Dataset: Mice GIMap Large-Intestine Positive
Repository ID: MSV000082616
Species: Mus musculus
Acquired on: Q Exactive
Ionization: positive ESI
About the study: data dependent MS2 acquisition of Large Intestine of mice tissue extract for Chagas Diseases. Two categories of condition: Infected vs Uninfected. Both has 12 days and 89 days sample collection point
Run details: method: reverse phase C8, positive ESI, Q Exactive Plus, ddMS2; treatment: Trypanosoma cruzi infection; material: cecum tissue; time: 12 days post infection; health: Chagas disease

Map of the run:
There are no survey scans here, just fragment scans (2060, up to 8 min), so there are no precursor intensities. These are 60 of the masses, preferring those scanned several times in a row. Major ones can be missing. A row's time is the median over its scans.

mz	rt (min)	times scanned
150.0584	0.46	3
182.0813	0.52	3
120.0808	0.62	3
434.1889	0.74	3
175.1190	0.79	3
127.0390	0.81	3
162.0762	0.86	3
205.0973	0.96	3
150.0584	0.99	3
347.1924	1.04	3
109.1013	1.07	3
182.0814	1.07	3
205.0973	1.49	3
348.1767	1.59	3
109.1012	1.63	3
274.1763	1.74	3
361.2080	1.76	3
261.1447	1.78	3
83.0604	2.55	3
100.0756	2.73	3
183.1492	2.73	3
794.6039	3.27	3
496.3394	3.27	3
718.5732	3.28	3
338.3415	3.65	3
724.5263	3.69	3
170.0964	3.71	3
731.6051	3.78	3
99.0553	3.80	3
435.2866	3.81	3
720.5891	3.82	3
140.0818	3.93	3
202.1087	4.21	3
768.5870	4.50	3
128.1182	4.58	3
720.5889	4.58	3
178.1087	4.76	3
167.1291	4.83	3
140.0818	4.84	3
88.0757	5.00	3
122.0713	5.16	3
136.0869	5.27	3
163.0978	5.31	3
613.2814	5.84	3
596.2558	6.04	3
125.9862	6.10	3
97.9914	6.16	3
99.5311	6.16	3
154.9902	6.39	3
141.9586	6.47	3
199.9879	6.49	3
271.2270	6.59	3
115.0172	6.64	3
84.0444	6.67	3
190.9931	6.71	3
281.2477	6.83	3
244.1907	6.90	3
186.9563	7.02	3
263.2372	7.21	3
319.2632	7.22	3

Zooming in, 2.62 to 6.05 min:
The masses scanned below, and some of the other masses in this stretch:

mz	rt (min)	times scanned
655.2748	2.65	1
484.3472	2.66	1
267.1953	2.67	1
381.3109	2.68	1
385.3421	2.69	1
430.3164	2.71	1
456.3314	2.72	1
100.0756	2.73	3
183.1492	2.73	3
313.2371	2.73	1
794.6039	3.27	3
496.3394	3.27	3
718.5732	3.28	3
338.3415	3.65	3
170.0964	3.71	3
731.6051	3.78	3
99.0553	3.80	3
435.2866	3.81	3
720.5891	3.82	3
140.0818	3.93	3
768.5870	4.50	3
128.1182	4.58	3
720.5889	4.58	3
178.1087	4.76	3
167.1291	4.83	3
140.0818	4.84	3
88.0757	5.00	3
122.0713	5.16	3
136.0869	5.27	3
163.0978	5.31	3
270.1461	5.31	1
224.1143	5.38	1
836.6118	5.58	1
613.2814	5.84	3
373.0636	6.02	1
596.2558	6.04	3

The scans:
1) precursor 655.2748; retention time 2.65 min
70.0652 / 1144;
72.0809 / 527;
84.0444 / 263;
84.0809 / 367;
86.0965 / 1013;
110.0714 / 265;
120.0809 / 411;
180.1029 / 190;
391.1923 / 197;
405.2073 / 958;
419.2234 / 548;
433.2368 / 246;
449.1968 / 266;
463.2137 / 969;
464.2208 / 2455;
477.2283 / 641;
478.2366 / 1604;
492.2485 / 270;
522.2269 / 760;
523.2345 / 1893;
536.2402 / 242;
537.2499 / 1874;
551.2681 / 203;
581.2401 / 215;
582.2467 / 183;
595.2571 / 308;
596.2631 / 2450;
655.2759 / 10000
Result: Mass differences fit C5H8O4 to 523.2345. By mass alone: 120.0809 C8H10N+, 110.0714 C5H8N3+, 86.0965 C5H12N+, 84.0809 C5H10N+, 84.0444 C4H6NO+, 72.0809 C4H10N+, 70.0652 C4H8N+.

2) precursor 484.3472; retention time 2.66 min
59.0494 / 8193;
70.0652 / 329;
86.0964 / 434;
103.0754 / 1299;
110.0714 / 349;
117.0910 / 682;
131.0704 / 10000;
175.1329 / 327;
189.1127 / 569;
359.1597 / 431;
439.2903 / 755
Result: Best ion formula, uncertain: C23H50NO9+. (p = 0.69).
Peak formulas, by exact mass:
59.0494: C3H7O+
103.0754: C5H11O2+
117.0910: C6H13O2+
131.0704: C6H11O3+
189.1127: C9H17O4+
439.2903: C21H43O9+

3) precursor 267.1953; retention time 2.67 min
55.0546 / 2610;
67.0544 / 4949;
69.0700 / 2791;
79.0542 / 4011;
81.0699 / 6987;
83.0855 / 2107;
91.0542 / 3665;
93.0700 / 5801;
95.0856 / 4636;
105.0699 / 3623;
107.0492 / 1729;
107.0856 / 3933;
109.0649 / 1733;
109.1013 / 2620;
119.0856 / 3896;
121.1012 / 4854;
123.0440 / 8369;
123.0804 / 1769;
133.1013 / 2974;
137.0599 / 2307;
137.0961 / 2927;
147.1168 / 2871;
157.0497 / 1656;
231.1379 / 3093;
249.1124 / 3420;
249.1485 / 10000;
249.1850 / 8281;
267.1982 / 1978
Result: Mass differences fit H2O to 249.1850. By mass alone: 147.1168 C11H15+, 137.0961 C9H13O+, 133.1013 C10H13+, 123.0804 C8H11O+, 123.0440 C7H7O2+, 121.1012 C9H13+, 119.0856 C9H11+, 109.1013 C8H13+, 109.0649 C7H9O+, 107.0856 C8H11+, 107.0492 C7H7O+, 105.0699 C8H9+, 95.0856 C7H11+, 93.0700 C7H9+, 91.0542 C7H7+, 83.0855 C6H11+, 81.0699 C6H9+, 79.0542 C6H7+, 69.0700 C5H9+, 67.0544 C5H7+, 55.0546 C4H7+.

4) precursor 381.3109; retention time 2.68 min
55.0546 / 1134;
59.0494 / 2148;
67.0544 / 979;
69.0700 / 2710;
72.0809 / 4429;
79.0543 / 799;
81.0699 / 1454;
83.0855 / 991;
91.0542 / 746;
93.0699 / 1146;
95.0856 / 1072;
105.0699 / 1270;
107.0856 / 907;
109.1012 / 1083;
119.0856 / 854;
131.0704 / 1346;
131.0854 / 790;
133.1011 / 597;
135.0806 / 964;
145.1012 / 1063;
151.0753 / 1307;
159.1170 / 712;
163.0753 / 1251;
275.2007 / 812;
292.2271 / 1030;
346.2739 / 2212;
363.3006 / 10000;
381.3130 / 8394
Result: Best ion formula, uncertain: C22H41N2O3+. (p = 0.56).
Peak formulas, by exact mass:
55.0546: C4H7+
59.0494: C3H7O+
67.0544: C5H7+
69.0700: C5H9+
72.0809: C4H10N+
79.0543: C6H7+
81.0699: C6H9+
83.0855: C6H11+
91.0542: C7H7+
93.0699: C7H9+
95.0856: C7H11+
105.0699: C8H9+
107.0856: C8H11+
109.1012: C8H13+
119.0856: C9H11+
131.0704: C6H11O3+
131.0854: C10H11+
133.1011: C10H13+
135.0806: C9H11O+
145.1012: C11H13+
151.0753: C9H11O2+
159.1170: C12H15+
163.0753: C10H11O2+
292.2271: C18H30NO2+
346.2739: C22H36NO2+
363.3006: C22H39N2O2+
381.3130: C22H41N2O3+ precursor

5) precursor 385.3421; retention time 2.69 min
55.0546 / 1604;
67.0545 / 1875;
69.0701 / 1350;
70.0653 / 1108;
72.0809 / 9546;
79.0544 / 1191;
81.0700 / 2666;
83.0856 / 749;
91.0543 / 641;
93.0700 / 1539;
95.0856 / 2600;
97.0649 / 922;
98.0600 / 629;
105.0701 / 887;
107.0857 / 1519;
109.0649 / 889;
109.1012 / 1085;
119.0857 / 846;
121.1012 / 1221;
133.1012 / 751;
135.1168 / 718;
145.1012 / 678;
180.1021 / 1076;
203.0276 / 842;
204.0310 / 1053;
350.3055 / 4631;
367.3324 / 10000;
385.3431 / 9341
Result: Likely formula C22H44N2O3 ([M+H]+, ion C22H45N2O3+). (p = 0.97).
Peak formulas, by exact mass:
55.0546: C4H7+
67.0545: C5H7+
69.0701: C5H9+
70.0653: C4H8N+
72.0809: C4H10N+
79.0544: C6H7+
81.0700: C6H9+
83.0856: C6H11+
91.0543: C7H7+
93.0700: C7H9+
95.0856: C7H11+
97.0649: C6H9O+
98.0600: C5H8NO+
105.0701: C8H9+
107.0857: C8H11+
109.0649: C7H9O+
109.1012: C8H13+
119.0857: C9H11+
121.1012: C9H13+
133.1012: C10H13+
135.1168: C10H15+
145.1012: C11H13+
180.1021: C10H14NO2+
350.3055: C22H40NO2+
367.3324: C22H43N2O2+
385.3431: C22H45N2O3+ precursor

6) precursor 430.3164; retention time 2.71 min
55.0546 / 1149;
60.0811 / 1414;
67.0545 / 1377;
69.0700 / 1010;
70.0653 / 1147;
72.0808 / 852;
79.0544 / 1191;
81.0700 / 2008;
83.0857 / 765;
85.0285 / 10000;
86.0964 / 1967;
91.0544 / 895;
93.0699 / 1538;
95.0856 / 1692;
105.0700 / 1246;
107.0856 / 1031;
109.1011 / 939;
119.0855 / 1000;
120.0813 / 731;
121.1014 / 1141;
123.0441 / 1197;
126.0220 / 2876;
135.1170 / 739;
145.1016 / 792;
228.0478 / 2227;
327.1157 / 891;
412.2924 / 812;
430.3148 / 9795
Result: Fragments are those of a acylcarnitine. Mass fits CAR 16:1;O2, C23H43NO6, as [M+H]+.
Peak formulas, by exact mass:
55.0546: C4H7+
60.0811: C3H10N+
67.0545: C5H7+
69.0700: C5H9+
70.0653: C4H8N+
72.0808: C4H10N+
79.0544: C6H7+
81.0700: C6H9+
83.0857: C6H11+
85.0285: C4H5O2+
86.0964: C5H12N+
91.0544: C7H7+
93.0699: C7H9+
95.0856: C7H11+
105.0700: C8H9+
107.0856: C8H11+
109.1011: C8H13+
119.0855: C9H11+
120.0813: C8H10N+
121.1014: C9H13+
123.0441: C7H7O2+
135.1170: C10H15+
145.1016: C11H13+
430.3148: C23H44NO6+ precursor

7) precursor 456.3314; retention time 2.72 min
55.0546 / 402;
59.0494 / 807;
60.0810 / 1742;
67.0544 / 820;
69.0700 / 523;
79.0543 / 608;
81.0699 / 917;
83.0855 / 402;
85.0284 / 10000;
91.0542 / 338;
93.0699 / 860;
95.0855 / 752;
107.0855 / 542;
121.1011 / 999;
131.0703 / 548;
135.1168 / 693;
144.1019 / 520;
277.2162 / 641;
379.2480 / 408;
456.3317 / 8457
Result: Fragments are those of a acylcarnitine. Mass fits CAR 18:2;O2, C25H45NO6, as [M+H]+. The places of the oxygens and of any double bond are not determined.
Peak formulas, by exact mass:
55.0546: C4H7+
59.0494: C3H7O+
60.0810: C3H10N+
67.0544: C5H7+
69.0700: C5H9+
79.0543: C6H7+
81.0699: C6H9+
83.0855: C6H11+
85.0284: C4H5O2+
93.0699: C7H9+
95.0855: C7H11+
107.0855: C8H11+
121.1011: C9H13+
131.0703: C6H11O3+
135.1168: C10H15+
144.1019: C7H14NO2+
277.2162: C18H29O2+
379.2480: C22H35O5+
456.3317: C25H46NO6+ precursor

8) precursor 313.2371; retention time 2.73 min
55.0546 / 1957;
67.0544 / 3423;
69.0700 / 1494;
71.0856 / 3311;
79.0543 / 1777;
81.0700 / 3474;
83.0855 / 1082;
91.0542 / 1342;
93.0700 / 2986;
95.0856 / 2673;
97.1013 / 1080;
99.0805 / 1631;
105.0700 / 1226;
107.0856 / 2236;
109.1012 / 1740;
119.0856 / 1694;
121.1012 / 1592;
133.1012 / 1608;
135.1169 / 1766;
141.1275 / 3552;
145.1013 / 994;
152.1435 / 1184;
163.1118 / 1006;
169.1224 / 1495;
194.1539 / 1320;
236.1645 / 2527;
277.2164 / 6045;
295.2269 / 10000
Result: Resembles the [M+H]+ spectrum of FA 18:3;O (m/z 295.2268); the precursor differs by +H2O. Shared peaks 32, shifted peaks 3. That gives C18H33O4+. The link is tentative.
Peak formulas, by exact mass:
55.0546: C4H7+
67.0544: C5H7+
69.0700: C5H9+
71.0856: C5H11+
79.0543: C6H7+
81.0700: C6H9+
83.0855: C6H11+
91.0542: C7H7+
93.0700: C7H9+
95.0856: C7H11+
97.1013: C7H13+
99.0805: C6H11O+
105.0700: C8H9+
107.0856: C8H11+
109.1012: C8H13+
119.0856: C9H11+
121.1012: C9H13+
133.1012: C10H13+
135.1169: C10H15+
141.1275: C9H17O+
145.1013: C11H13+
163.1118: C11H15O+
169.1224: C10H17O2+
277.2164: C18H29O2+
295.2269: C18H31O3+

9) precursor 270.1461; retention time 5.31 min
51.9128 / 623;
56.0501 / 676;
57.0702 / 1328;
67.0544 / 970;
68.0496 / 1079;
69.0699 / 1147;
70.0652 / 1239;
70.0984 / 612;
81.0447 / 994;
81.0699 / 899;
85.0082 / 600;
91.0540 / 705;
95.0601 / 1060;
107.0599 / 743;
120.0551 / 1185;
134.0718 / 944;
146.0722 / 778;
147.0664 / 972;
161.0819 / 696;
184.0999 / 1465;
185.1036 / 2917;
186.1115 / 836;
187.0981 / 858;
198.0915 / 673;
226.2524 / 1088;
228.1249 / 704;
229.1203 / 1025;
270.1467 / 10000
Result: Best ion formula, uncertain: C13H16N7+. This ion alone may not settle the call. (p = 0.84).
Peak formulas, by exact mass:
56.0501: C3H6N+
57.0702: C4H9+
67.0544: C5H7+
68.0496: C4H6N+
69.0699: C5H9+
70.0652: C4H8N+
81.0447: C4H5N2+
81.0699: C6H9+
91.0540: C7H7+
95.0601: C5H7N2+
107.0599: C6H7N2+
120.0551: C6H6N3+
134.0718: C7H8N3+
146.0722: C8H8N3+
147.0664: C7H7N4+
161.0819: C8H9N4+
187.0981: C10H11N4+
228.1249: C12H14N5+
229.1203: C11H13N6+
270.1467: C13H16N7+ precursor

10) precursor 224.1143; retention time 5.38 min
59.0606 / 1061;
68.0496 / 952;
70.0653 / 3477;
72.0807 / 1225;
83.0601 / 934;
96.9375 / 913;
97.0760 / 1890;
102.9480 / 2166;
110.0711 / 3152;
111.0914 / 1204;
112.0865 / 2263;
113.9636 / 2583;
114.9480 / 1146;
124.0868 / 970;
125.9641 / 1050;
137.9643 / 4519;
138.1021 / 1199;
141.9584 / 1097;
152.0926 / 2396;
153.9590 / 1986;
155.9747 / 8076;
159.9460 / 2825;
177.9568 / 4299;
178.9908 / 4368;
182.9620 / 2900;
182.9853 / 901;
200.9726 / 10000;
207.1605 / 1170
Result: By mass alone: 138.1021 C7H12N3+, 124.0868 C6H10N3+, 112.0865 C5H10N3+, 111.0914 C6H11N2+, 110.0711 C5H8N3+, 97.0760 C5H9N2+, 83.0601 C4H7N2+, 72.0807 C4H10N+, 70.0653 C4H8N+, 68.0496 C4H6N+, 59.0606 C2H7N2+.

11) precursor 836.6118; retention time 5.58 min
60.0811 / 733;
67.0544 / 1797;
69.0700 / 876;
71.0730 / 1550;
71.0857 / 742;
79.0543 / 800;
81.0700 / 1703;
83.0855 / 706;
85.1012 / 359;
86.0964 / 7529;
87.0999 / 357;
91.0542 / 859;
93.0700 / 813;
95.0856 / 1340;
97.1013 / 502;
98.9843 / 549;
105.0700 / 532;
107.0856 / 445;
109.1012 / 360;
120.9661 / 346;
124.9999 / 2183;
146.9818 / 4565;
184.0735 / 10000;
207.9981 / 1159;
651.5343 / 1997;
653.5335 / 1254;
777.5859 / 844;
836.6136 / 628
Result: By mass alone: 105.0700 C8H9+, 97.1013 C7H13+, 95.0856 C7H11+, 93.0700 C7H9+, 91.0542 C7H7+, 86.0964 C5H12N+, 83.0855 C6H11+, 81.0700 C6H9+, 79.0543 C6H7+, 71.0857 C5H11+, 69.0700 C5H9+, 67.0544 C5H7+, 60.0811 C3H10N+.

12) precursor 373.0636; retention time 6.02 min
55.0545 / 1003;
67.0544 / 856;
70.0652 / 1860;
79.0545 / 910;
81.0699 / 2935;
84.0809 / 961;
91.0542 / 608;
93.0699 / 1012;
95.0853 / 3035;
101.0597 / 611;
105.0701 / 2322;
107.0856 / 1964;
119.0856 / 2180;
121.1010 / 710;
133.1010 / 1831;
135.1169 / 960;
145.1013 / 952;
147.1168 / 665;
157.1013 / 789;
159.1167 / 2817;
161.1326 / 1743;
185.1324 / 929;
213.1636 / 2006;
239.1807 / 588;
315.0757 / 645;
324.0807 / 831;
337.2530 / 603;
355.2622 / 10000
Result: By mass alone: 161.1326 C12H17+, 159.1167 C12H15+, 157.1013 C12H13+, 147.1168 C11H15+, 145.1013 C11H13+, 135.1169 C10H15+, 133.1010 C10H13+, 121.1010 C9H13+, 119.0856 C9H11+, 107.0856 C8H11+, 105.0701 C8H9+, 101.0597 C5H9O2+, 95.0853 C7H11+, 93.0699 C7H9+, 91.0542 C7H7+, 84.0809 C5H10N+, 81.0699 C6H9+, 79.0545 C6H7+, 70.0652 C4H8N+, 67.0544 C5H7+, 55.0545 C4H7+.

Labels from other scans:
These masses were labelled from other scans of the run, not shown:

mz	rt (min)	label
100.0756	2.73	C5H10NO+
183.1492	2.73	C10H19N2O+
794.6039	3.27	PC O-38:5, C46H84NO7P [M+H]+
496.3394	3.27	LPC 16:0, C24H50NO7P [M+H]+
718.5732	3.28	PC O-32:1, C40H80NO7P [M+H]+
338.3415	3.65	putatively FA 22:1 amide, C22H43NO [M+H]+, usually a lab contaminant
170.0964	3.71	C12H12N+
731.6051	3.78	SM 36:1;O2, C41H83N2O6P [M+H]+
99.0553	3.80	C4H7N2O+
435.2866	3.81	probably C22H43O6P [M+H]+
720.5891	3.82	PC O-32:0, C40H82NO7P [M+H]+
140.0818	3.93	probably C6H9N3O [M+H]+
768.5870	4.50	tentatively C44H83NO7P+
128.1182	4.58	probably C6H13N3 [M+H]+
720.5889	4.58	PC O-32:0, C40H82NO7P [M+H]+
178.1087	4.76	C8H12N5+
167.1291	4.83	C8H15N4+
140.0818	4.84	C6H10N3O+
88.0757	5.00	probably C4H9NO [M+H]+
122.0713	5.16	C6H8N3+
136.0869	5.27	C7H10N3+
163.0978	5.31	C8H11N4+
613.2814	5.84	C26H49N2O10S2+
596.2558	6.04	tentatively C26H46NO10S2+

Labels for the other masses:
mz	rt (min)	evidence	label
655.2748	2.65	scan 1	unassigned
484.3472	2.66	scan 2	tentatively C23H50NO9+
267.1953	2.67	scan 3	unassigned
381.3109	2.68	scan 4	tentatively C22H41N2O3+
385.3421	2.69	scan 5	probably C22H44N2O3 [M+H]+
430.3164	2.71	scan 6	CAR 16:1;O2, C23H43NO6 [M+H]+
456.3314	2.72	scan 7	CAR 18:2;O2, C25H45NO6 [M+H]+
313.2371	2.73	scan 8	C18H33O4+
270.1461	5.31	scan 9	tentatively C13H16N7+
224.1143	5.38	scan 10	unassigned
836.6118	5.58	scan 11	unassigned
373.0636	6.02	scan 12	unassigned